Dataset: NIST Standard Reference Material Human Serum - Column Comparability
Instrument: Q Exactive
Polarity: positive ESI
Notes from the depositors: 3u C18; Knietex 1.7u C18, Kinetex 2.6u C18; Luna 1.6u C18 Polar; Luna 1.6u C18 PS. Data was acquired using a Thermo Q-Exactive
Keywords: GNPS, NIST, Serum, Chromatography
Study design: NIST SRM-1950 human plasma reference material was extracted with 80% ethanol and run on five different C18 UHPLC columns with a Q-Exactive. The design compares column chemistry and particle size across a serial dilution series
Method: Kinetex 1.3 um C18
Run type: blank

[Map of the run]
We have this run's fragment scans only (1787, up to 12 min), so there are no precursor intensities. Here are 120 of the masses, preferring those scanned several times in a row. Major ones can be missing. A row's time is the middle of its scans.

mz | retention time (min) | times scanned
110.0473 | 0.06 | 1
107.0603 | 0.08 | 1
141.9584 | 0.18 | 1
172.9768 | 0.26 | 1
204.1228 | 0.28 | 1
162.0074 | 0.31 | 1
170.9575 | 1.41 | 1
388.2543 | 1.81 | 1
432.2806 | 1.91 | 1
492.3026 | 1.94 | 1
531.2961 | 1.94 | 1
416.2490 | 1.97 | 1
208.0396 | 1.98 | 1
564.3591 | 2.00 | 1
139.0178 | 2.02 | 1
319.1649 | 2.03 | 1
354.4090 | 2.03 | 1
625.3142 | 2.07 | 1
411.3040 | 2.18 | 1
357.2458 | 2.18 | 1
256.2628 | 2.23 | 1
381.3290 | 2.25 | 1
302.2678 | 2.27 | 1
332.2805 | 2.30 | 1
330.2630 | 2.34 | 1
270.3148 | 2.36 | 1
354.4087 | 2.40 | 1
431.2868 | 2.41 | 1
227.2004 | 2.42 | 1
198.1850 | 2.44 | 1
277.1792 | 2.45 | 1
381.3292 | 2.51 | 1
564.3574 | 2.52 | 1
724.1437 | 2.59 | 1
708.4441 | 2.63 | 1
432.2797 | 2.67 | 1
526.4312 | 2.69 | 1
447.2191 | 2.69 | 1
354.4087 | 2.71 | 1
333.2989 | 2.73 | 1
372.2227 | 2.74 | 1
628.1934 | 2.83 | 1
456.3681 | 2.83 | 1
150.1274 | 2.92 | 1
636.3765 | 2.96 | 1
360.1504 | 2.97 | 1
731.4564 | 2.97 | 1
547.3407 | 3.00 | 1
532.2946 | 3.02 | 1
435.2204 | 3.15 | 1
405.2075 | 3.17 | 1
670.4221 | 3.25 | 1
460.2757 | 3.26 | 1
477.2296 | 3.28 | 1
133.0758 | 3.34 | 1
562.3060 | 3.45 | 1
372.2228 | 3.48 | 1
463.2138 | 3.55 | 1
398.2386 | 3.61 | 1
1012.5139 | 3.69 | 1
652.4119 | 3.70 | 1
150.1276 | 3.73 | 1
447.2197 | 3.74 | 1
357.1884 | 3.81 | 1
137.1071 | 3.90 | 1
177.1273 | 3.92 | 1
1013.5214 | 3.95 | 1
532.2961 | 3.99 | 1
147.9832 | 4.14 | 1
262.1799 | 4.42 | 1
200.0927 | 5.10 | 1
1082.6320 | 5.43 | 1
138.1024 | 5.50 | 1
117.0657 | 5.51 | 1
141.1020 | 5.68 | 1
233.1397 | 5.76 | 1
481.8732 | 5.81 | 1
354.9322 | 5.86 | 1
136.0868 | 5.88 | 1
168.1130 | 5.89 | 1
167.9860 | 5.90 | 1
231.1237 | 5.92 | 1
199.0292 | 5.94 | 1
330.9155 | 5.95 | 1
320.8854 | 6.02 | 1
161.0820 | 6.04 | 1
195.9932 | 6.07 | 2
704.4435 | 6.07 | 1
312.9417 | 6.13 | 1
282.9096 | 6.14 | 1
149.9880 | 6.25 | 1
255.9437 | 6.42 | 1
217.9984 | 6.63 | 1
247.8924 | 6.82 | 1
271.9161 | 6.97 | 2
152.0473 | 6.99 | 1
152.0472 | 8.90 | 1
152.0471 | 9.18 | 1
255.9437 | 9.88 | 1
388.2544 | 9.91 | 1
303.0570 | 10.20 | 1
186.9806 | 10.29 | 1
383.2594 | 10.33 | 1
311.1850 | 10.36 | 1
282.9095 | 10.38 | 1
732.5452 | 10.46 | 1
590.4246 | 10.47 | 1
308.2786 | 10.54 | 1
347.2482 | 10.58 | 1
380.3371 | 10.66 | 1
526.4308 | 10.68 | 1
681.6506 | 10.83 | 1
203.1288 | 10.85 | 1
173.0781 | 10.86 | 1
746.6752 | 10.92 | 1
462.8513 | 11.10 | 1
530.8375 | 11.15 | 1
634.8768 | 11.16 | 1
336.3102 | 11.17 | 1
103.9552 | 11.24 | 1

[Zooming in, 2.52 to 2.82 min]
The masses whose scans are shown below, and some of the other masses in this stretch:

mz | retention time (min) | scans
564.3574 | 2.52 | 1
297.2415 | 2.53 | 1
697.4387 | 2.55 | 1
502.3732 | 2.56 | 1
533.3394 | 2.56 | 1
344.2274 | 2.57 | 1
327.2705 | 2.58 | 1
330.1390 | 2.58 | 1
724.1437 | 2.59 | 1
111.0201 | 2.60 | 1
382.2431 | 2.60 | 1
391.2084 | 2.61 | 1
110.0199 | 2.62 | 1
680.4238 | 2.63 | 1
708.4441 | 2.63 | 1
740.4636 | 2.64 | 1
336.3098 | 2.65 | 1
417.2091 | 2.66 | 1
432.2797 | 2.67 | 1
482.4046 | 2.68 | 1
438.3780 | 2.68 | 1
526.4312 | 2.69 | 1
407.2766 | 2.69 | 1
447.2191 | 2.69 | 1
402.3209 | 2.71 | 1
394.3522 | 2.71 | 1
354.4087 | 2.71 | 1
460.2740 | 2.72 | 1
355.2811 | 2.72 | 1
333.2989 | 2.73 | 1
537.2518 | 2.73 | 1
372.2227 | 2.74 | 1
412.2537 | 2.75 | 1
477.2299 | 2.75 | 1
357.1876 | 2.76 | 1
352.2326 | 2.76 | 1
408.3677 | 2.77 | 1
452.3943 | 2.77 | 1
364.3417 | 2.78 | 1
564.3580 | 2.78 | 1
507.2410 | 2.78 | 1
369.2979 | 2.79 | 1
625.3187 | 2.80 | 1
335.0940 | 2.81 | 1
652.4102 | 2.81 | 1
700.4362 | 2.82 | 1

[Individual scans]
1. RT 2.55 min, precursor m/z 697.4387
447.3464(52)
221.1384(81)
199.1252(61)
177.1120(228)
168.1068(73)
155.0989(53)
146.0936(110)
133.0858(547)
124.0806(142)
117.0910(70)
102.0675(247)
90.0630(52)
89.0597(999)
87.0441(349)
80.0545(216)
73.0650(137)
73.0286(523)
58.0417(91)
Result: Low-mass fragments fit 133.0858 C6H13O3+, 117.0910 C6H13O2+, 89.0597 C4H9O2+, 87.0441 C4H7O2+, 73.0650 C4H9O+, 73.0286 C3H5O2+.

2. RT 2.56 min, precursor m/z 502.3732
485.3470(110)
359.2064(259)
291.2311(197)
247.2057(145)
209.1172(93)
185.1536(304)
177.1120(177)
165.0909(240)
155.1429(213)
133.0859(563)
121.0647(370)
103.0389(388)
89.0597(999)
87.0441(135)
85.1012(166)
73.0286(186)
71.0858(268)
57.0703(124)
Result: Composition C27H52NO7+; not identified further. Class: Benzene and substituted derivatives.
Assigned peaks:
57.0703 C4H9+
71.0858 C5H11+
73.0286 C3H5O2+
85.1012 C6H13+
87.0441 C4H7O2+
103.0389 C4H7O3+
121.0647 C8H9O+
155.1429 C10H19O+
165.0909 C10H13O2+
185.1536 C11H21O2+
209.1172 C12H17O3+
247.2057 C17H27O+
359.2064 C18H31O7+
485.3470 C27H49O7+

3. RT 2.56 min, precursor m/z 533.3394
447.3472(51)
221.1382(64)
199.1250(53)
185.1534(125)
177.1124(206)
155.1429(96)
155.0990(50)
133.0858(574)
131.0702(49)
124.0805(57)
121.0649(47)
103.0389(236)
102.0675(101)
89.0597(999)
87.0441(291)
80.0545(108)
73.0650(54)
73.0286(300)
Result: Low-mass fragments fit 155.1429 C10H19O+, 133.0858 C6H13O3+, 103.0389 C4H7O3+, 89.0597 C4H9O2+, 87.0441 C4H7O2+, 73.0650 C4H9O+, 73.0286 C3H5O2+.

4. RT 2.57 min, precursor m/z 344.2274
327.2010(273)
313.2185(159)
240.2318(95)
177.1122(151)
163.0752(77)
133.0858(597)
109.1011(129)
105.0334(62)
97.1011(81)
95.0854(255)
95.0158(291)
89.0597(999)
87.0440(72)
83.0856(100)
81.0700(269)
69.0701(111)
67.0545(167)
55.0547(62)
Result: Tentatively heptaethylene glycol, OCCOCCOCCOCCOCCOCCOCCO (C14H30O8, [M+NH4]+).
Assigned peaks:
55.0547 C4H7+
67.0545 C5H7+
69.0701 C5H9+
81.0700 C6H9+
83.0856 C6H11+
87.0440 C4H7O2+
89.0597 C4H9O2+
95.0854 C7H11+
97.1011 C7H13+
105.0334 C7H5O+
109.1011 C8H13+
133.0858 C6H13O3+
163.0752 C10H11O2+
177.1122 C8H17O4+
327.2010 C14H31O8+
Possible structures for C14H30O8 [M+NH4]+ (probability):
heptaethylene glycol, OCCOCCOCCOCCOCCOCCOCCO: 0.61
something else: 0.39

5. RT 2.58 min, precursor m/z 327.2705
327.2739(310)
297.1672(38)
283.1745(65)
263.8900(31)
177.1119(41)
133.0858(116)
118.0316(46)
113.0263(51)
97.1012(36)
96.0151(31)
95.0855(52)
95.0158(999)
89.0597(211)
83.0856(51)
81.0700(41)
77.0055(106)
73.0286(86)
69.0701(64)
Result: Low-mass fragments fit 95.0855 C7H11+, 89.0597 C4H9O2+, 83.0856 C6H11+, 73.0286 C3H5O2+, 69.0701 C5H9+.

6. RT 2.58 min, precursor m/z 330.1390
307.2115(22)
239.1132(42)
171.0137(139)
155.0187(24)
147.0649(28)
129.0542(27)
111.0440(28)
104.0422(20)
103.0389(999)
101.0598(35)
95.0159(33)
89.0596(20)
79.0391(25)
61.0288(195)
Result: Tentative formulas, best first: C11H24NO10+, score 0.80. If right, neutral C11H20O10, [M+NH4]+. Assuming C11H24NO10+: fragments: 239.1132 C9H19O7+, 103.0389 C4H7O3+, 61.0288 C2H5O2+.

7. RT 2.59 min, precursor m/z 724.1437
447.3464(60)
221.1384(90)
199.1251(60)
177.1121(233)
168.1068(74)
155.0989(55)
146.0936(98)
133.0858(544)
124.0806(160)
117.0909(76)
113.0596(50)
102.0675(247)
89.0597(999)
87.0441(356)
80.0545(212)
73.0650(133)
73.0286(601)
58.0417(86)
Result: Low-mass fragments fit 133.0858 C6H13O3+, 117.0909 C6H13O2+, 113.0596 C6H9O2+, 89.0597 C4H9O2+, 87.0441 C4H7O2+, 73.0650 C4H9O+, 73.0286 C3H5O2+.

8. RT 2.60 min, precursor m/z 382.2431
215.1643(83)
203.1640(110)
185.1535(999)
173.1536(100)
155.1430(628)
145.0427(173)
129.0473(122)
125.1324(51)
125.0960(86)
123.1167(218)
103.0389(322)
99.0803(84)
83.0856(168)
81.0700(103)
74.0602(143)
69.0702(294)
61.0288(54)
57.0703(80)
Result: Ion C17H36NO8+, likely [M+NH4]+ of C17H32O8; structure open.
Assigned peaks:
57.0703 C4H9+
61.0288 C2H5O2+
69.0702 C5H9+
81.0700 C6H9+
83.0856 C6H11+
99.0803 C6H11O+
103.0389 C4H7O3+
123.1167 C9H15+
125.0960 C8H13O+
125.1324 C9H17+
155.1430 C10H19O+
173.1536 C10H21O2+
185.1535 C11H21O2+
203.1640 C11H23O3+
215.1643 C12H23O3+

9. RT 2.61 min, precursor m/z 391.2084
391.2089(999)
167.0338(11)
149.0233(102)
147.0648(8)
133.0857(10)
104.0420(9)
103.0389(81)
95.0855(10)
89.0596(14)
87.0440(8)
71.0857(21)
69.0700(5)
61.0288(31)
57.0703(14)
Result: Ion C20H32NaO6+, likely [M+Na]+ of C20H32O6; structure open.
Assigned peaks:
57.0703 C4H9+
61.0288 C2H5O2+
69.0700 C5H9+
71.0857 C5H11+
87.0440 C4H7O2+
89.0596 C4H9O2+
95.0855 C7H11+
103.0389 C4H7O3+
133.0857 C6H13O3+
147.0648 C6H11O4+
149.0233 C8H5O3+
167.0338 C8H7O4+
391.2089 C20H32NaO6+ precursor

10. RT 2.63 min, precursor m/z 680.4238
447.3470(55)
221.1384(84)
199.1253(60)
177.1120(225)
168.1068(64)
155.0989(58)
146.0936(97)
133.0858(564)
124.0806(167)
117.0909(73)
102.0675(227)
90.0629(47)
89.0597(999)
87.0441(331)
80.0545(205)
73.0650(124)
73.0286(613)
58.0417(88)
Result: Low-mass fragments fit 133.0858 C6H13O3+, 117.0909 C6H13O2+, 89.0597 C4H9O2+, 87.0441 C4H7O2+, 73.0650 C4H9O+, 73.0286 C3H5O2+.

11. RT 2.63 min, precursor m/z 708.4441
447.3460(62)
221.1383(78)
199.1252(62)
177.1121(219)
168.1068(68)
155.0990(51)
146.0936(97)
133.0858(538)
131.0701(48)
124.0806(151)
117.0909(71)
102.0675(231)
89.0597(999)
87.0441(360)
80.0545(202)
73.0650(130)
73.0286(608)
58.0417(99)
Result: Tentative formulas, best first: C35H67NO11P+, score 0.51. Assuming C35H67NO11P+: peaks explained: 447.3460 C28H47O4+, 221.1383 C10H21O5+, 177.1121 C8H17O4+, 133.0858 C6H13O3+, 131.0701 C6H11O3+, 117.0909 C6H13O2+, 89.0597 C4H9O2+, 87.0441 C4H7O2+, 73.0650 C4H9O+, 73.0286 C3H5O2+.

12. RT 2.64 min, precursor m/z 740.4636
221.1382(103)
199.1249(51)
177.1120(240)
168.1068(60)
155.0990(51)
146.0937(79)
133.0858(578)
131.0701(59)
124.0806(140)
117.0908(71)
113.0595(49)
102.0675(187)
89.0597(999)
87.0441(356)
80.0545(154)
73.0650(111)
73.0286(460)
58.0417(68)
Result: Best ion formula, uncertain: C32H70NO17+. This spectrum alone may not be enough to confirm it.
Assigned peaks:
73.0286 C3H5O2+
73.0650 C4H9O+
87.0441 C4H7O2+
89.0597 C4H9O2+
113.0595 C6H9O2+
117.0908 C6H13O2+
131.0701 C6H11O3+
133.0858 C6H13O3+
177.1120 C8H17O4+
221.1382 C10H21O5+
Possible structures for C32H66O17 [M+NH4]+ (probability):
HO-PEG16-OH, OCCOCCOCCOCCOCCOCCOCCOCCOCCOCCOCCOCCOCCOCCOCCOCCO: 0.32
something else: 0.68

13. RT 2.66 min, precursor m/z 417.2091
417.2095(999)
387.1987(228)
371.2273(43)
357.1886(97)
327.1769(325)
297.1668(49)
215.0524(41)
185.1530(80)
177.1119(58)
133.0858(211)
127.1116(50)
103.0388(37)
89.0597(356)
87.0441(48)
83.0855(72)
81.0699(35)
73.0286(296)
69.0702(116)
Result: Best ion formula, uncertain: C18H34NaO9+. This ion alone may not settle the call.
Assigned peaks:
69.0702 C5H9+
73.0286 C3H5O2+
81.0699 C6H9+
83.0855 C6H11+
87.0441 C4H7O2+
89.0597 C4H9O2+
103.0388 C4H7O3+
127.1116 C8H15O+
133.0858 C6H13O3+
177.1119 C8H17O4+
185.1530 C11H21O2+
215.0524 C7H12NaO6+
297.1668 C14H26NaO5+
327.1769 C15H28NaO6+
357.1886 C16H30NaO7+
387.1987 C17H32NaO8+
417.2095 C18H34NaO9+ precursor

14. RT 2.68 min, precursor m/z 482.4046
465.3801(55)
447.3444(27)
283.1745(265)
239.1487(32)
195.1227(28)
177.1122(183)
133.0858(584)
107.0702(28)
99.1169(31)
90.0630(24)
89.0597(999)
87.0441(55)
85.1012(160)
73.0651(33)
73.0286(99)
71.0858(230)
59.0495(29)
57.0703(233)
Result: Ion C25H56NO7+, likely [M+NH4]+ of C25H52O7; structure open. Class: Organooxygen compounds.
Assigned peaks:
57.0703 C4H9+
71.0858 C5H11+
73.0286 C3H5O2+
85.1012 C6H13+
87.0441 C4H7O2+
283.1745 C12H27O7+
465.3801 C25H53O7+

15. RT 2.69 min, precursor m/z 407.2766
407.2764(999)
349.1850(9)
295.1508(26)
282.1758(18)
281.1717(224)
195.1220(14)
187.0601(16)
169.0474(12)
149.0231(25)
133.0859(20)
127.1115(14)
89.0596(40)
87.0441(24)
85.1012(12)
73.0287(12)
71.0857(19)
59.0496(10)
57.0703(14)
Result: Ion C22H40NaO5+, likely [M+Na]+ of C22H40O5; structure open. This ion alone may not settle the call.
Assigned peaks:
57.0703 C4H9+
59.0496 C3H7O+
71.0857 C5H11+
73.0287 C3H5O2+
85.1012 C6H13+
87.0441 C4H7O2+
127.1115 C8H15O+
169.0474 C6H10NaO4+
187.0601 C8H11O5+
195.1220 C8H19O5+
281.1717 C14H26NaO4+
295.1508 C14H24NaO5+
407.2764 C22H40NaO5+ precursor

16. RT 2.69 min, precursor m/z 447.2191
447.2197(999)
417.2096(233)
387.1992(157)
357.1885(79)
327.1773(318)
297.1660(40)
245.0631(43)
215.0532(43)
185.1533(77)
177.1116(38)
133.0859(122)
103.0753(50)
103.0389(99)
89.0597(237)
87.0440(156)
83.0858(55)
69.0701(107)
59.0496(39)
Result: Ion C19H36NaO10+, likely [M+Na]+ of C19H36O10; structure open. This ion alone may not settle the call.
Assigned peaks:
59.0496 C3H7O+
69.0701 C5H9+
83.0858 C6H11+
87.0440 C4H7O2+
89.0597 C4H9O2+
103.0389 C4H7O3+
103.0753 C5H11O2+
133.0859 C6H13O3+
177.1116 C8H17O4+
185.1533 C11H21O2+
215.0532 C7H12NaO6+
245.0631 C8H14NaO7+
297.1660 C14H26NaO5+
327.1773 C15H28NaO6+
357.1885 C16H30NaO7+
387.1992 C17H32NaO8+
417.2096 C18H34NaO9+
447.2197 C19H36NaO10+ precursor

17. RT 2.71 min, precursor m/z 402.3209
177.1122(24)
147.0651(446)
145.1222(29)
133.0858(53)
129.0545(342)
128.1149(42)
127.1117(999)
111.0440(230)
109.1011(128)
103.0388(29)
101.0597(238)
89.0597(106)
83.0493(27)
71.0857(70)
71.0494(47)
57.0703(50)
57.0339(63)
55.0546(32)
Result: Elutes with scan 15, and together they fit one molecule, C22H40O5, as [M+Na]+ there and [M+NH4]+ here. That would make the ion C22H44NO5+.
Assigned peaks:
57.0339 C3H5O+
57.0703 C4H9+
71.0494 C4H7O+
71.0857 C5H11+
101.0597 C5H9O2+
109.1011 C8H13+
111.0440 C6H7O2+
127.1117 C8H15O+
129.0545 C6H9O3+
147.0651 C6H11O4+

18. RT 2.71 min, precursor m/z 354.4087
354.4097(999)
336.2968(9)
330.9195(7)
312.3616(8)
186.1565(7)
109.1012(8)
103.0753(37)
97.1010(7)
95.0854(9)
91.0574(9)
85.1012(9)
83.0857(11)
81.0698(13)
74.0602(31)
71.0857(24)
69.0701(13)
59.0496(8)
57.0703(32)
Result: Best ion formula, uncertain: C24H52N+.

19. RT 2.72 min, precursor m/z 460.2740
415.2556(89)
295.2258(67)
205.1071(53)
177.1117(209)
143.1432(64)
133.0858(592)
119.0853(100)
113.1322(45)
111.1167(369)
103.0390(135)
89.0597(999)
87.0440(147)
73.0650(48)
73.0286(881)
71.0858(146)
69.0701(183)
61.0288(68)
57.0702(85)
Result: Best ion formula, uncertain: C19H42NO11+.
Assigned peaks:
57.0702 C4H9+
61.0288 C2H5O2+
69.0701 C5H9+
71.0858 C5H11+
73.0286 C3H5O2+
73.0650 C4H9O+
87.0440 C4H7O2+
89.0597 C4H9O2+
103.0390 C4H7O3+
111.1167 C8H15+
113.1322 C8H17+
119.0853 C9H11+
133.0858 C6H13O3+
143.1432 C9H19O+
177.1117 C8H17O4+
205.1071 C9H17O5+
295.2258 C18H31O3+
Possible structures for C19H38O11 [M+NH4]+ (probability):
O=C(O)CCOCCOCCOCCOCCOCCOCCOCCOCCO: 0.14
O=COCCOCCOCCOCCOCCOCCOCCOCCOCCO (in silico): 0.05
something else: 0.81

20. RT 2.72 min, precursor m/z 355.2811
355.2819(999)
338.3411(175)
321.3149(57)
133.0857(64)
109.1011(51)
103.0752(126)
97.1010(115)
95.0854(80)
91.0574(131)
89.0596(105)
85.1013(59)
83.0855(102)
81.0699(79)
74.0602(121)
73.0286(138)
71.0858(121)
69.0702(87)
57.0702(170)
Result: Composition C19H40NaO4+; not identified further. Class: Organooxygen compounds. This ion alone may not settle the call.
Assigned peaks:
57.0702 C4H9+
69.0702 C5H9+
71.0858 C5H11+
73.0286 C3H5O2+
81.0699 C6H9+
83.0855 C6H11+
85.1013 C6H13+
95.0854 C7H11+
97.1010 C7H13+
103.0752 C5H11O2+
109.1011 C8H13+
355.2819 C19H40NaO4+ precursor

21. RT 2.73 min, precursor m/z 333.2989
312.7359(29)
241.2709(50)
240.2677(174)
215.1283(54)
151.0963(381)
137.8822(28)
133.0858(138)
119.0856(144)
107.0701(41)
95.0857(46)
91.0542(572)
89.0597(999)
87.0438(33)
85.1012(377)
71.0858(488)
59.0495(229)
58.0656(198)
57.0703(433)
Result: [M+H]+ of C19H40O4; a weak lead is 2-[2-(2-tridecoxyethoxy)ethoxy]ethanol, CCCCCCCCCCCCCOCCOCCOCCO or something close to it. Class: Organooxygen compounds.
Assigned peaks:
57.0703 C4H9+
59.0495 C3H7O+
71.0858 C5H11+
85.1012 C6H13+
91.0542 C7H7+
95.0857 C7H11+
107.0701 C4H11O3+
119.0856 C9H11+
151.0963 C6H15O4+

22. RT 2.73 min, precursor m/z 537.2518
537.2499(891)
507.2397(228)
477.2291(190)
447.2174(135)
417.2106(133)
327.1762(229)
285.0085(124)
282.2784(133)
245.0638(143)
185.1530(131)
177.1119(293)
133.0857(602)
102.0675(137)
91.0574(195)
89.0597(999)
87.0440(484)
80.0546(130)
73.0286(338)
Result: Tentative formulas, best first: C28H41O8S+, score 0.14. Low-mass fragments fit 133.0857 C6H13O3+, 89.0597 C4H9O2+, 87.0440 C4H7O2+, 73.0286 C3H5O2+.

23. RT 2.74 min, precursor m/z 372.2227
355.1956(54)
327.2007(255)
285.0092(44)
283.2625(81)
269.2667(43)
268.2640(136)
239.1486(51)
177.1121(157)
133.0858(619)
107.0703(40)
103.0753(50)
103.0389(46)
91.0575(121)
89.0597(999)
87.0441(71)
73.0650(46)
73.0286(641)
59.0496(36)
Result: Ion C15H34NO9+, likely [M+NH4]+ of C15H30O9; structure open. Class: Carboxylic acids and derivatives.
Assigned peaks:
73.0286 C3H5O2+
73.0650 C4H9O+
87.0441 C4H7O2+
89.0597 C4H9O2+
103.0389 C4H7O3+
103.0753 C5H11O2+
107.0703 C4H11O3+
133.0858 C6H13O3+
177.1121 C8H17O4+
239.1486 C10H23O6+
327.2007 C14H31O8+
355.1956 C15H31O9+
Possible structures for C15H30O9 [M+NH4]+ (probability):
O=COCCOCCOCCOCCOCCOCCOCCO (in silico): 0.22
O=C(O)CCOCCOCCOCCOCCOCCOCCO: 0.05
something else: 0.73

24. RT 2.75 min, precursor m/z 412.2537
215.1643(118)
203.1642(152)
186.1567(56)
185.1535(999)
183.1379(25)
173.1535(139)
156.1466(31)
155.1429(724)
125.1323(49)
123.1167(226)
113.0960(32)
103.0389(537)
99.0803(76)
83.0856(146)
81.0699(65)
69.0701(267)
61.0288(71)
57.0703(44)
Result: Ion C18H38NO9+, likely [M+NH4]+ of C18H34O9; structure open.
Assigned peaks:
57.0703 C4H9+
61.0288 C2H5O2+
69.0701 C5H9+
81.0699 C6H9+
83.0856 C6H11+
99.0803 C6H11O+
103.0389 C4H7O3+
123.1167 C9H15+
125.1323 C9H17+
155.1429 C10H19O+
173.1535 C10H21O2+
185.1535 C11H21O2+
203.1642 C11H23O3+
215.1643 C12H23O3+

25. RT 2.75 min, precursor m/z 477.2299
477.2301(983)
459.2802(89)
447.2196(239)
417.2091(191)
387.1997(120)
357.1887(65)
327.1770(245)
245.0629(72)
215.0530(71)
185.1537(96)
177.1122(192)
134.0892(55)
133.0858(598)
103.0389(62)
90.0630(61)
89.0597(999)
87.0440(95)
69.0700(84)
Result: Ion C20H38NaO11+, likely [M+Na]+ of C20H38O11; structure open. This ion alone may not settle the call.
Assigned peaks:
69.0700 C5H9+
87.0440 C4H7O2+
89.0597 C4H9O2+
103.0389 C4H7O3+
133.0858 C6H13O3+
177.1122 C8H17O4+
185.1537 C11H21O2+
215.0530 C7H12NaO6+
245.0629 C8H14NaO7+
327.1770 C15H28NaO6+
357.1887 C16H30NaO7+
417.2091 C18H34NaO9+
447.2196 C19H36NaO10+
477.2301 C20H38NaO11+ precursor

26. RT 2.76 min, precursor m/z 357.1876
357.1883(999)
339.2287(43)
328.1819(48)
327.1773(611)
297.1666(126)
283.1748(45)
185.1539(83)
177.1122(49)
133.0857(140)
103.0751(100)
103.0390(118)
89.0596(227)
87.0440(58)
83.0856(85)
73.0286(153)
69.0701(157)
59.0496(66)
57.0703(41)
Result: Ion C16H30NaO7+, likely [M+Na]+ of C16H30O7; structure open. This ion alone may not settle the call.
Assigned peaks:
57.0703 C4H9+
59.0496 C3H7O+
69.0701 C5H9+
73.0286 C3H5O2+
83.0856 C6H11+
87.0440 C4H7O2+
89.0596 C4H9O2+
103.0390 C4H7O3+
103.0751 C5H11O2+
133.0857 C6H13O3+
177.1122 C8H17O4+
185.1539 C11H21O2+
283.1748 C12H27O7+
297.1666 C14H26NaO5+
327.1773 C15H28NaO6+
357.1883 C16H30NaO7+ precursor

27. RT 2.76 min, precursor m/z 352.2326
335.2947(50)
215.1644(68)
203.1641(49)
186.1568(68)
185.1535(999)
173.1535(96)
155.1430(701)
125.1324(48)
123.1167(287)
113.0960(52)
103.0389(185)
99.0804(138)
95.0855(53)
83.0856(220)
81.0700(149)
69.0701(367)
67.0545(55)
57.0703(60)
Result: Ion C16H34NO7+, likely [M+NH4]+ of C16H30O7; structure open. Class: Carboxylic acids and derivatives.
Assigned peaks:
57.0703 C4H9+
67.0545 C5H7+
69.0701 C5H9+
81.0700 C6H9+
83.0856 C6H11+
95.0855 C7H11+
99.0804 C6H11O+
103.0389 C4H7O3+
113.0960 C7H13O+
123.1167 C9H15+
125.1324 C9H17+
155.1430 C10H19O+
173.1535 C10H21O2+
185.1535 C11H21O2+
203.1641 C11H23O3+
215.1644 C12H23O3+

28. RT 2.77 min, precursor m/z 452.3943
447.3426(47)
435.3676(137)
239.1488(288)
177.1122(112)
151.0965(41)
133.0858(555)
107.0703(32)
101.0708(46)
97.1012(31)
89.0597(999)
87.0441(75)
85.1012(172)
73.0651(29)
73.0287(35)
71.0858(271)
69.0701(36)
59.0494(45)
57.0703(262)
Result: Ion C24H54NO6+, likely [M+NH4]+ of C24H50O6; structure open. Class: Organooxygen compounds.
Assigned peaks:
57.0703 C4H9+
59.0494 C3H7O+
71.0858 C5H11+
85.1012 C6H13+
87.0441 C4H7O2+
151.0965 C6H15O4+
239.1488 C10H23O6+
435.3676 C24H51O6+
Possible structures for C24H50O6 [M+NH4]+ (probability):
CCCCCCCCCCCCCCOCCOCCOCCOCCOCCO: 0.51
something else: 0.49

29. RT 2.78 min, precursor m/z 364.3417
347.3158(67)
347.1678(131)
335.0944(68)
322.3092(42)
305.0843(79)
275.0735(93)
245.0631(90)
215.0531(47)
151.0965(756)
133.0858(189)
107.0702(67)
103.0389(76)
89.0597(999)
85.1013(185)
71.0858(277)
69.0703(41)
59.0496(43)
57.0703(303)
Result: Ion C20H46NO4+, likely [M+NH4]+ of C20H42O4; structure open. Class: Organooxygen compounds.
Assigned peaks:
57.0703 C4H9+
59.0496 C3H7O+
69.0703 C5H9+
71.0858 C5H11+
85.1013 C6H13+
103.0389 C4H7O3+
107.0702 C4H11O3+
151.0965 C6H15O4+
347.3158 C20H43O4+
Possible structures for C20H42O4 [M+NH4]+ (probability):
2-[2-(2-tetradecoxyethoxy)ethoxy]ethanol, CCCCCCCCCCCCCCOCCOCCOCCO: 0.52
something else: 0.48

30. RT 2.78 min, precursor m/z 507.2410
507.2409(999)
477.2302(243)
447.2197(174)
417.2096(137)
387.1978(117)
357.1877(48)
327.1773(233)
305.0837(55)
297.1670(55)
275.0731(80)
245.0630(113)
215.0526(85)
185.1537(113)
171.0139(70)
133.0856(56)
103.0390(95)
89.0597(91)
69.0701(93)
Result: Ion C21H40NaO12+, likely [M+Na]+ of C21H40O12; structure open. This ion alone may not settle the call.
Assigned peaks:
69.0701 C5H9+
89.0597 C4H9O2+
103.0390 C4H7O3+
133.0856 C6H13O3+
185.1537 C11H21O2+
215.0526 C7H12NaO6+
245.0630 C8H14NaO7+
275.0731 C9H16NaO8+
297.1670 C14H26NaO5+
305.0837 C10H18NaO9+
327.1773 C15H28NaO6+
357.1877 C16H30NaO7+
387.1978 C17H32NaO8+
417.2096 C18H34NaO9+
447.2197 C19H36NaO10+
477.2302 C20H38NaO11+
507.2409 C21H40NaO12+ precursor

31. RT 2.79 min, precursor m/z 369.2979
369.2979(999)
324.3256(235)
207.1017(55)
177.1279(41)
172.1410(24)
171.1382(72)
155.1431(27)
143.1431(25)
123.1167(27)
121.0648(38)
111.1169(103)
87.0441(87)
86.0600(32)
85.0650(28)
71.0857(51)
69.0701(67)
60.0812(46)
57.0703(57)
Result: Comes out with scan 29, and together they fit one molecule, C20H42O4, as [M+NH4]+ there and [M+Na]+ here. The ion is then C20H42NaO4+.
Assigned peaks:
57.0703 C4H9+
69.0701 C5H9+
71.0857 C5H11+
85.0650 C5H9O+
87.0441 C4H7O2+
111.1169 C8H15+
123.1167 C9H15+
143.1431 C9H19O+
155.1431 C10H19O+
171.1382 C10H19O2+
369.2979 C20H42NaO4+ precursor

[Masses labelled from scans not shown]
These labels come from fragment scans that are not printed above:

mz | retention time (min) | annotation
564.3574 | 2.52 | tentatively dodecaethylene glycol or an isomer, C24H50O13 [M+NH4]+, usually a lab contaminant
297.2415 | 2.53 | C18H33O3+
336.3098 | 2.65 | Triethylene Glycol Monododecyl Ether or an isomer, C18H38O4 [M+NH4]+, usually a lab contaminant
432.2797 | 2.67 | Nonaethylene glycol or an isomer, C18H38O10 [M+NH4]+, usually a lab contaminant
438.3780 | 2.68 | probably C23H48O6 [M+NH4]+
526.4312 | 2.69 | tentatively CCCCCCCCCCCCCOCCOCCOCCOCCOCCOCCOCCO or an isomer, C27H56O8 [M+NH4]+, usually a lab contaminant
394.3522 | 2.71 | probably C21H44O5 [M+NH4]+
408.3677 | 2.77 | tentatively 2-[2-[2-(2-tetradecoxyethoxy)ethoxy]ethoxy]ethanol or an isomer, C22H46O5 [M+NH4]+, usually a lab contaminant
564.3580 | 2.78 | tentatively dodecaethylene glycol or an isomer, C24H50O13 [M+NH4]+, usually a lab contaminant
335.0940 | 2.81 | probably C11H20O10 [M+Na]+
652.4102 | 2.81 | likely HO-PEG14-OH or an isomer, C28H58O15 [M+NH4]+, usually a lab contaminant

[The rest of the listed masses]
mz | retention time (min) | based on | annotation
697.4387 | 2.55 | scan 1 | not assigned
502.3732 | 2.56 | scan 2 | C27H52NO7+, in a PEG-type series, so probably a contaminant
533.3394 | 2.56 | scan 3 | not assigned
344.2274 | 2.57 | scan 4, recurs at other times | tentatively heptaethylene glycol, C14H30O8 [M+NH4]+, usually a lab contaminant (perhaps background, or a peak's tail)
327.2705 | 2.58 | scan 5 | not assigned
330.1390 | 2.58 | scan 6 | not assigned
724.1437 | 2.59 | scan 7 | not assigned
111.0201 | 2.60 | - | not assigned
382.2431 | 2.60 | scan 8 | probably C17H32O8 [M+NH4]+
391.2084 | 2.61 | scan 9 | probably C20H32O6 [M+Na]+
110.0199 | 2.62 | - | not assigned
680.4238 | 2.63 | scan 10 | not assigned
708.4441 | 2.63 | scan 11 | not assigned
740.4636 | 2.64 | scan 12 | tentatively C32H70NO17+
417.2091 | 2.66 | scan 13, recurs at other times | tentatively C18H34NaO9+ (perhaps background, or a peak's tail)
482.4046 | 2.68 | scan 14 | probably C25H52O7 [M+NH4]+
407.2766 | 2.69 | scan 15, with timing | probably [M+Na]+ of the molecule that gives 402.3209 (C22H40O5)
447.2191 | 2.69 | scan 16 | probably C19H36O10 [M+Na]+
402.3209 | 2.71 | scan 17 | probably C22H40O5 [M+NH4]+
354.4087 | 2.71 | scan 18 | tentatively C24H52N+
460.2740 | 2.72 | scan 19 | tentatively C19H42NO11+
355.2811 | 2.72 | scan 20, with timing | probably [M+Na]+ of the molecule that gives 333.2989 (tentatively 2-[2-(2-tridecoxyethoxy)ethoxy]ethanol or an isomer), usually a lab contaminant
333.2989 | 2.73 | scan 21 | tentatively 2-[2-(2-tridecoxyethoxy)ethoxy]ethanol or an isomer, C19H40O4 [M+H]+, usually a lab contaminant
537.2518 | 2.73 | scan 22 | not assigned
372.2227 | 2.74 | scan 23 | probably C15H30O9 [M+NH4]+
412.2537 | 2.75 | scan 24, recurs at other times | probably C18H34O9 [M+NH4]+ (perhaps background, or a peak's tail)
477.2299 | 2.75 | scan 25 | probably C20H38O11 [M+Na]+
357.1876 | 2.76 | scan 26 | probably C16H30O7 [M+Na]+
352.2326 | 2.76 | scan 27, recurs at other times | probably C16H30O7 [M+NH4]+ (perhaps background, or a peak's tail)
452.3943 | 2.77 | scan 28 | probably C24H50O6 [M+NH4]+
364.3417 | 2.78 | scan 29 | probably C20H42O4 [M+NH4]+
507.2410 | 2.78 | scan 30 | probably C21H40O12 [M+Na]+
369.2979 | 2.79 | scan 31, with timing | probably [M+Na]+ of the molecule that gives 364.3417 (C20H42O4)
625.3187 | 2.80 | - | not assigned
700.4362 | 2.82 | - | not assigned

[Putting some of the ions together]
- At 2.71 min, 2 masses probably come from one molecule, C22H40O5: 402.3209 [M+NH4]+ and 407.2766 [M+Na]+.
- At 2.73 min, 2 masses probably come from one molecule, tentatively 2-[2-(2-tridecoxyethoxy)ethoxy]ethanol or an isomer (C19H40O4), usually a lab contaminant: 333.2989 [M+H]+ and 355.2811 [M+Na]+.
- At 2.78 min, 2 masses probably come from one molecule, C20H42O4: 364.3417 [M+NH4]+ and 369.2979 [M+Na]+.